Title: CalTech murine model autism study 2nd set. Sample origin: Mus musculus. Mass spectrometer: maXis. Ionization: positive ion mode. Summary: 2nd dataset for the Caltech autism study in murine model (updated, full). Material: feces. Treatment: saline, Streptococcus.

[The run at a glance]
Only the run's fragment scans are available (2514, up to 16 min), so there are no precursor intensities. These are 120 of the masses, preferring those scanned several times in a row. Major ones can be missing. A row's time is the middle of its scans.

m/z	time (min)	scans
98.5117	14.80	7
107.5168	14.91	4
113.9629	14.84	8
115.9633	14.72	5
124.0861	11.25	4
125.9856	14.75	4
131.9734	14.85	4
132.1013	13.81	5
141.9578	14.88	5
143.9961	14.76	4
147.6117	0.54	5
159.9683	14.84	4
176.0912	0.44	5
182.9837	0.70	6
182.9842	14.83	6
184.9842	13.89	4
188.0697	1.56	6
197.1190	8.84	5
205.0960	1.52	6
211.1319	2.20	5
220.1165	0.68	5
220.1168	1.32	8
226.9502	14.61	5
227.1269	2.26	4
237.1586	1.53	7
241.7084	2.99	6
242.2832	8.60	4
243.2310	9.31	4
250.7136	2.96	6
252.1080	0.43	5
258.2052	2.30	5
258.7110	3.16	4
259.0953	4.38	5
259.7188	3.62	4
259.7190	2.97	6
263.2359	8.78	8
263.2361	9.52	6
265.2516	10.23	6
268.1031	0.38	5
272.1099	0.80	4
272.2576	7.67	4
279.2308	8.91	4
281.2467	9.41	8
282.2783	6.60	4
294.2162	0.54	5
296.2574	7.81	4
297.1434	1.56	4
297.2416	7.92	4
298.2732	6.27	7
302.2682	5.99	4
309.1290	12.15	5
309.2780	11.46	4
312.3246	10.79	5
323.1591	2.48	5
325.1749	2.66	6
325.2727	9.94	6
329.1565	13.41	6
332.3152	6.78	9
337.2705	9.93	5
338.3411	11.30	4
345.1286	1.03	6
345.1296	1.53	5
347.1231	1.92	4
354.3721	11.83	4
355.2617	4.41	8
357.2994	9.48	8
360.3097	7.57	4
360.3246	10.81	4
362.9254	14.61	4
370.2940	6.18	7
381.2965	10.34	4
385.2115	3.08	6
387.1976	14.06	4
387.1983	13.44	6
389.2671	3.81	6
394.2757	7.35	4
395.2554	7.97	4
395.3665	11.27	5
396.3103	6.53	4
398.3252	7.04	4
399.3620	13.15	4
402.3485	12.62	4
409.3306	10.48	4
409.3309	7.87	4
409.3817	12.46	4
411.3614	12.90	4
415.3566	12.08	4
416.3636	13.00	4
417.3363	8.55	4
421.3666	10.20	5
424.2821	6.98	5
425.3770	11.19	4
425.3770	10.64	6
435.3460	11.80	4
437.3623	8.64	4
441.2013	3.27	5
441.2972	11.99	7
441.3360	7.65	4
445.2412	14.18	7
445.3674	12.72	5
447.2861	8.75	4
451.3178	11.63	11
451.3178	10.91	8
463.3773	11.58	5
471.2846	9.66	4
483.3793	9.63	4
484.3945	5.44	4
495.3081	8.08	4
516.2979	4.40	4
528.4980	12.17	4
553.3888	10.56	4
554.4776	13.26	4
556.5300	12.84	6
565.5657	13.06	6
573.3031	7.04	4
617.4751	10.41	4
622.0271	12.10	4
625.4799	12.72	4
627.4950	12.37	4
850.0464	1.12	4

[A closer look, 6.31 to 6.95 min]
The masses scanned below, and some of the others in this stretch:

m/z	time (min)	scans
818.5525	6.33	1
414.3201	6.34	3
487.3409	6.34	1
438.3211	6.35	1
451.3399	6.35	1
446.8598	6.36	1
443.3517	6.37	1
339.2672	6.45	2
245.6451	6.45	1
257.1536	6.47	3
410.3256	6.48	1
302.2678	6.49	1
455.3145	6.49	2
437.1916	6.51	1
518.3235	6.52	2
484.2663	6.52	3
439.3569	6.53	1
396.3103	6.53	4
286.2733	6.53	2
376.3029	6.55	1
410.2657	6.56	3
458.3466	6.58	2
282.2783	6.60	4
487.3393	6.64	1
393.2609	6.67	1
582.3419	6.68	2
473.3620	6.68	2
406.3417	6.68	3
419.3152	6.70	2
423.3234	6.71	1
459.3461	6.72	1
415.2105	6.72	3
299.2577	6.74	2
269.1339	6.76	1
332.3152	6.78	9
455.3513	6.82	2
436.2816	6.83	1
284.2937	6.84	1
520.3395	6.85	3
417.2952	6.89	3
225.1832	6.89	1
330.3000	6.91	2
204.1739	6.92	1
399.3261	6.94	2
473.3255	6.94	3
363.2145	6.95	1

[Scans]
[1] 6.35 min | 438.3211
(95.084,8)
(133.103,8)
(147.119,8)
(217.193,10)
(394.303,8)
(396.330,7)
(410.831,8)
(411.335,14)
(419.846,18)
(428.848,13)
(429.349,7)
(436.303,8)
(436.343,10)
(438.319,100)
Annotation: Ion formula probably C25H44NO5+.

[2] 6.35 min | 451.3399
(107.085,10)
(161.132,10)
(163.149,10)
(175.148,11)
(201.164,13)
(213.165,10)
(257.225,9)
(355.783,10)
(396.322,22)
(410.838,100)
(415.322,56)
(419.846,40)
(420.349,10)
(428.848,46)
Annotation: Ion formula probably C27H47O5+. Some main peaks are unassigned, so the spectrum may be mixed.

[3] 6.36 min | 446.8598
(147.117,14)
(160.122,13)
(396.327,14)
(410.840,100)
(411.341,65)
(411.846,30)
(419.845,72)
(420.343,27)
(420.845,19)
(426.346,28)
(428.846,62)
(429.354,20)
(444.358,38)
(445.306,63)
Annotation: Unknown.

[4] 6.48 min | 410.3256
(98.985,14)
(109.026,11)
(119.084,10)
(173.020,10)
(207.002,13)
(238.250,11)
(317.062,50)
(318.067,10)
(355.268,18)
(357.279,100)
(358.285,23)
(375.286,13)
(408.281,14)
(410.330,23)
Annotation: Composition C24H44NO4+; not identified further.

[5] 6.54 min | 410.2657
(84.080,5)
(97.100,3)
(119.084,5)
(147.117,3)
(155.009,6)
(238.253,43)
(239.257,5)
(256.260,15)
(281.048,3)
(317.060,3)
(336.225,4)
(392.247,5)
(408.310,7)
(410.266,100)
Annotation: Composition C19H41NO6P+; not identified further.

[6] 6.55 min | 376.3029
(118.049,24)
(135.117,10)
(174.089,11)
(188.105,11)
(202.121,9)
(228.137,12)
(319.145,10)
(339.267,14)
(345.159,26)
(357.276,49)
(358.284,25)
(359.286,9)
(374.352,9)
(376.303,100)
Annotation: Small ions: 118.049 C4H8NO3+.

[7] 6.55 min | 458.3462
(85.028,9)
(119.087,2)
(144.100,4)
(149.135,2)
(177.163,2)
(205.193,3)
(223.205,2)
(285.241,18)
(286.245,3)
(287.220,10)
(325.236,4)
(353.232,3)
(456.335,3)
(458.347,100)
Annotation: Level 3: CAR 18:1;O2 | C25H47NO6 | [M+H]+. Only the carbons, unsaturation and extra oxygens of the chain are known.
Assigned peaks: 458.347 = C25H48NO6+ precursor | 325.236 = C19H33O4+ | 287.220 = C16H31O4+ | 285.241 = C17H33O3+ | 223.205 = C15H27O+ | 177.163 = C13H21+ | 85.028 = C4H5O2+

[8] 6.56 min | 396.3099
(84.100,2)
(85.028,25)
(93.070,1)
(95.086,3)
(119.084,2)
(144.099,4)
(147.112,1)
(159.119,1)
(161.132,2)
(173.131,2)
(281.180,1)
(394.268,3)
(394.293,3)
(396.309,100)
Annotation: Composition C23H42NO4+; not identified further. Likely class: Fatty Acyls.
Assigned peaks: 396.309 = C23H42NO4+ precursor | 173.131 = C13H17+ | 161.132 = C12H17+ | 95.086 = C7H11+ | 93.070 = C7H9+ | 85.028 = C4H5O2+

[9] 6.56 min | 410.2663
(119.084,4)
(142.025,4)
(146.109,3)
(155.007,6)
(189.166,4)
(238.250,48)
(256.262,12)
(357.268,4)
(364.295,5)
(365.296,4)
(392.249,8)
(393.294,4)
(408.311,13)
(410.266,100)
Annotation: Ion formula probably C19H41NO6P+.

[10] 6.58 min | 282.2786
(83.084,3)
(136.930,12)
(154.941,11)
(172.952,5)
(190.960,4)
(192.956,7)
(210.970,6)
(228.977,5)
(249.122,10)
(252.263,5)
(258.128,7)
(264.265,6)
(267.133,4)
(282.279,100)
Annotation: Ion formula probably C18H36NO+.

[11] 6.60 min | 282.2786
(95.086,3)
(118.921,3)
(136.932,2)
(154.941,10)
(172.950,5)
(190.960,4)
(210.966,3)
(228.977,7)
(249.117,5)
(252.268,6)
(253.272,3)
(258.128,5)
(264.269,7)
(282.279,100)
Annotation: Ion formula probably C18H36NO+.

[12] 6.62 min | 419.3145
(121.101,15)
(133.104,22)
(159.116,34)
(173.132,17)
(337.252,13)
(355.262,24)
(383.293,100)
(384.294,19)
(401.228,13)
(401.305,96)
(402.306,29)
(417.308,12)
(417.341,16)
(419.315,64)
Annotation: Likely formula C26H42O4 ([M+H]+, ion C26H43O4+). Likely class: Steroids and steroid derivatives.
Assigned peaks: 419.315 = C26H43O4+ precursor | 401.305 = C26H41O3+ loss of H2O | 383.293 = C26H39O2+ loss of 2 H2O | 355.262 = C24H35O2+ | 337.252 = C24H33O+ | 173.132 = C13H17+ | 159.116 = C12H15+ | 121.101 = C9H13+

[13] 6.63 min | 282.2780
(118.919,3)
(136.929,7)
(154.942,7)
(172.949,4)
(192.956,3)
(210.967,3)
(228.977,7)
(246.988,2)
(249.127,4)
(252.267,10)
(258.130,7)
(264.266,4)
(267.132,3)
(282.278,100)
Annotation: Ion formula probably C18H36NO+. A better scan would help confirm this.

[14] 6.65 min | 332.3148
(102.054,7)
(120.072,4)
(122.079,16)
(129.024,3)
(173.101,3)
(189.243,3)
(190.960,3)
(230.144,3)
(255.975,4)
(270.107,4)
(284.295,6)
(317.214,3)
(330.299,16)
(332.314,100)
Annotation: Ion formula probably C19H42NO3+.

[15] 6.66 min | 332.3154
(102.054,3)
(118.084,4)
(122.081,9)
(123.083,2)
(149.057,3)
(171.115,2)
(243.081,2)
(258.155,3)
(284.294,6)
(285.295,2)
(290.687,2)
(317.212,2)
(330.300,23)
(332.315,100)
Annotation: Ion formula probably C19H42NO3+.

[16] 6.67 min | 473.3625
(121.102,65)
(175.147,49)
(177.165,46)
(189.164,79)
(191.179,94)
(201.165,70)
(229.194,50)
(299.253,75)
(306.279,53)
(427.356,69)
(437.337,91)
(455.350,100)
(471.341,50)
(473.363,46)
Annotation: Composition C30H49O4+; not identified further.

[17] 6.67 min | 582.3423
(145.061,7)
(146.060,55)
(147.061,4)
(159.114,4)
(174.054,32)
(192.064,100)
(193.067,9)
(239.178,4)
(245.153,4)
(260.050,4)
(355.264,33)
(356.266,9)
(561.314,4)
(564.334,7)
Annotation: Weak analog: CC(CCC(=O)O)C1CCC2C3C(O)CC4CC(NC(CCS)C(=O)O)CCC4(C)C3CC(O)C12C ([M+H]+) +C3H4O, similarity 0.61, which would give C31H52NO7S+.

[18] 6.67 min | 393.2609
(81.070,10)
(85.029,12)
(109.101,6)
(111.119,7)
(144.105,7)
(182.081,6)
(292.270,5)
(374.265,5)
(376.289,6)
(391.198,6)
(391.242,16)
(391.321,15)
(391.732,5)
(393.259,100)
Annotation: Small ions: 109.101 C8H13+, 81.070 C6H9+.

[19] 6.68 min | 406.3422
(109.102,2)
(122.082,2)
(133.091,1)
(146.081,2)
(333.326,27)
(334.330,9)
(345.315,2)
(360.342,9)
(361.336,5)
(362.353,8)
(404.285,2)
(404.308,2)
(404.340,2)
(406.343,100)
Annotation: Ion formula probably C24H44N3O2+. A better scan would help confirm this.

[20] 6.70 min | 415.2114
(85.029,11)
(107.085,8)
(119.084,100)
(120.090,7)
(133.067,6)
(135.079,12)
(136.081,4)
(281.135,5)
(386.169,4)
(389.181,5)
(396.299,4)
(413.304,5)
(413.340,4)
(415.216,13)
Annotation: Likely formula C24H30O6 ([M+H]+, ion C24H31O6+).
Assigned peaks: 135.079 = C9H11O+ | 119.084 = C9H11+ | 107.085 = C8H11+

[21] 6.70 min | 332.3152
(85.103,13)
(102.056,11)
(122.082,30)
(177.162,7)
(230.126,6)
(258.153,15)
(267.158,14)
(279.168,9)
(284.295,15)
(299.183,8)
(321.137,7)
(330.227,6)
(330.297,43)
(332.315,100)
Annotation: Ion formula probably C19H42NO3+.

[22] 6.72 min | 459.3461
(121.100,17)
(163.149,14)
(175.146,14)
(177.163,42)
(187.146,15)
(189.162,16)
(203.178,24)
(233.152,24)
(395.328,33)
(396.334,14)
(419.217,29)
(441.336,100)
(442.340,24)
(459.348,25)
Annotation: Composition C29H47O4+; not identified further. Likely class: Prenol lipids.
Assigned peaks: 459.348 = C29H47O4+ precursor | 441.336 = C29H45O3+ loss of H2O | 395.328 = C28H43O+ loss of CH2O2 + H2O | 233.152 = C15H21O2+ | 203.178 = C15H23+ | 189.162 = C14H21+ | 187.146 = C14H19+ | 177.163 = C13H21+ | 121.100 = C9H13+

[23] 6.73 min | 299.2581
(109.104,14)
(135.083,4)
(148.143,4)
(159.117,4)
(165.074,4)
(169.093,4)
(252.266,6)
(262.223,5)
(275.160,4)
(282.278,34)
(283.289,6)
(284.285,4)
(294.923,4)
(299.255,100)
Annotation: Ion formula probably C18H35O3+. A better scan would help confirm this.

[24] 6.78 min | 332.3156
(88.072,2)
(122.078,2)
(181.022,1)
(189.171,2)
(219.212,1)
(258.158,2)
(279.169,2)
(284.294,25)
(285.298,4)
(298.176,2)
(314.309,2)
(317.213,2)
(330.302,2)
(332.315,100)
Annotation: Ion formula probably C19H42NO3+.
Assigned peaks: 332.315 = C19H42NO3+ precursor | 284.294 = C18H38NO+ loss of CH4O2

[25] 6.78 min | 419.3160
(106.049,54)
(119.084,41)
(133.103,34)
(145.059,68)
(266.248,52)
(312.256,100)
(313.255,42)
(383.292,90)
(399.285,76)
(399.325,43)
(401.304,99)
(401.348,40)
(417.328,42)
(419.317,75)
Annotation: Neutral losses: H2O to 401.304. Small ions: 119.084 C9H11+, 106.049 C3H8NO3+.

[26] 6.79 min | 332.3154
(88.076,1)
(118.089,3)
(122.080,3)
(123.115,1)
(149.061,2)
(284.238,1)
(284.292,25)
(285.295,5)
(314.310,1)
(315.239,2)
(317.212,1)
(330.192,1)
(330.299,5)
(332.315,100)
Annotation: Composition C19H42NO3+; not identified further. A better scan would help confirm this.
Assigned peaks: 332.315 = C19H42NO3+ precursor | 284.292 = C18H38NO+ loss of CH4O2 | 123.115 = C9H15+ | 122.080 = C4H12NO3+

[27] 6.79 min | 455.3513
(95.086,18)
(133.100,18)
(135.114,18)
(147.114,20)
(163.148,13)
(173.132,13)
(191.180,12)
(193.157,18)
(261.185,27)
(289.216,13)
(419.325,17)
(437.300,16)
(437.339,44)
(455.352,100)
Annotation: Neutral losses: H2O to 437.339. Small ions: 173.132 C13H17+, 133.100 C10H13+.

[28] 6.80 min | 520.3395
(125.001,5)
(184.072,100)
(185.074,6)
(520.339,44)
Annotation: Probably LPC 18:2, C26H50NO7P, as [M+H]+.
Assigned peaks: 520.339 = C26H51NO7P+ precursor | 184.072 = C5H15NO4P+

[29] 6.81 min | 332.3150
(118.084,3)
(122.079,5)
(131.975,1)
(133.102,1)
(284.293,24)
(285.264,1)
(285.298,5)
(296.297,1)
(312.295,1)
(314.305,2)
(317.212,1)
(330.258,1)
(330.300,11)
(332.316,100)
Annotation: Composition C19H42NO3+; not identified further. A better scan would help confirm this.
Assigned peaks: 332.316 = C19H42NO3+ precursor | 314.305 = C19H40NO2+ loss of H2O | 284.293 = C18H38NO+ loss of CH4O2

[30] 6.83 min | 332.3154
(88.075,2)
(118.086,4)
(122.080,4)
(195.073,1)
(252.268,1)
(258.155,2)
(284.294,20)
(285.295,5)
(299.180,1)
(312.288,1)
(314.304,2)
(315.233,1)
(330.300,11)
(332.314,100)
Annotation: Likely formula C19H41NO3 ([M+H]+, ion C19H42NO3+).
Assigned peaks: 332.314 = C19H42NO3+ precursor | 314.304 = C19H40NO2+ loss of H2O | 284.294 = C18H38NO+ loss of CH4O2 | 252.268 = C17H34N+ | 122.080 = C4H12NO3+ | 118.086 = C5H12NO2+ | 88.075 = C4H10NO+
Structure candidates for C19H41NO3 [M+H]+, most likely first: 0.20 CCCCCCCCCCCCCCC[N+]([O-])(CCO)CCO (in silico) | 0.80 none of these

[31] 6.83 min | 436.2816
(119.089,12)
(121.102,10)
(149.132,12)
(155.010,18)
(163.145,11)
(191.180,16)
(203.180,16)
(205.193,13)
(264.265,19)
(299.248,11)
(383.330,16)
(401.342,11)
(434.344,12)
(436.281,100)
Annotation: Ion formula probably C21H43NO6P+.

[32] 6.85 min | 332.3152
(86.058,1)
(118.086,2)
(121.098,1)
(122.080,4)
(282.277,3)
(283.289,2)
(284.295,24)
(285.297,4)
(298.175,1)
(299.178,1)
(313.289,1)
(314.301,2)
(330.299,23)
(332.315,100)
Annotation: Ion formula probably C19H42NO3+.

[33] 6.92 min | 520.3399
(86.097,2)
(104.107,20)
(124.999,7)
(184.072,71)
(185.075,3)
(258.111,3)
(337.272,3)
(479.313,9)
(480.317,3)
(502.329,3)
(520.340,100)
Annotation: LPC 18:2, C26H50NO7P, [M+H]+; lysophosphatidylcholine by its class-specific fragments.
Assigned peaks: 520.340 = C26H51NO7P+ precursor | 502.329 = C26H49NO6P+ loss of H2O | 479.313 = C24H48O7P+ loss of C2H3N | 258.111 = C15H16NO3+ | 184.072 = C5H15NO4P+ | 124.999 = C2H6O4P+ | 104.107 = C5H14NO+

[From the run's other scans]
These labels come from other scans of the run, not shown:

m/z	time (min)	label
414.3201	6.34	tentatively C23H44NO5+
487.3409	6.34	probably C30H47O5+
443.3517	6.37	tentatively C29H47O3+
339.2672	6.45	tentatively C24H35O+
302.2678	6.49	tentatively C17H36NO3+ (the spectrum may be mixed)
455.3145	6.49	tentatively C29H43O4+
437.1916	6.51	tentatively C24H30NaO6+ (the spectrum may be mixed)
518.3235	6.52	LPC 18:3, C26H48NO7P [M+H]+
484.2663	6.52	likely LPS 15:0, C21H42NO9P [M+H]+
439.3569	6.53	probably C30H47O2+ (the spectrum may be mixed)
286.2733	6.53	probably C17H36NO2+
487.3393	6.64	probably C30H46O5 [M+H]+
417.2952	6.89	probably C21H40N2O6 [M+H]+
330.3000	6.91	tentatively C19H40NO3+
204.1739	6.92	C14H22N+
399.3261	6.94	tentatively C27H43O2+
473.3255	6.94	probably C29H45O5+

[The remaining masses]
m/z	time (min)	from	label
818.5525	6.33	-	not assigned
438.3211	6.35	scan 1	tentatively C25H44NO5+
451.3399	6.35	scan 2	tentatively C27H47O5+ (the spectrum may be mixed)
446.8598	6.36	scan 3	not assigned
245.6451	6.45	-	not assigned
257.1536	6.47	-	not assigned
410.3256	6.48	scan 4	probably C24H44NO4+
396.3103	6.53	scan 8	C23H42NO4+
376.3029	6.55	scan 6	not assigned
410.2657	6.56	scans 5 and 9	probably C19H41NO6P+
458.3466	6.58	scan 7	CAR 18:1;O2, C25H47NO6 [M+H]+
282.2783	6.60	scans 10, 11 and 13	tentatively C18H36NO+
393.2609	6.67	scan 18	not assigned
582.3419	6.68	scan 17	not assigned
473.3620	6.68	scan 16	probably C30H49O4+
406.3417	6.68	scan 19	tentatively C24H44N3O2+
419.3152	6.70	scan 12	probably C26H42O4 [M+H]+
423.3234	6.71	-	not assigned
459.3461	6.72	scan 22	C29H47O4+
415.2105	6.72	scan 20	probably C24H30O6 [M+H]+
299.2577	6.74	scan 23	tentatively C18H35O3+
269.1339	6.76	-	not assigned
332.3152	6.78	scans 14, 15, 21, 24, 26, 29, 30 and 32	probably C19H41NO3 [M+H]+
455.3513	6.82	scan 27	not assigned
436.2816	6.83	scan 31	tentatively C21H43NO6P+
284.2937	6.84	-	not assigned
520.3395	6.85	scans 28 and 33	likely LPC 18:2, C26H50NO7P [M+H]+
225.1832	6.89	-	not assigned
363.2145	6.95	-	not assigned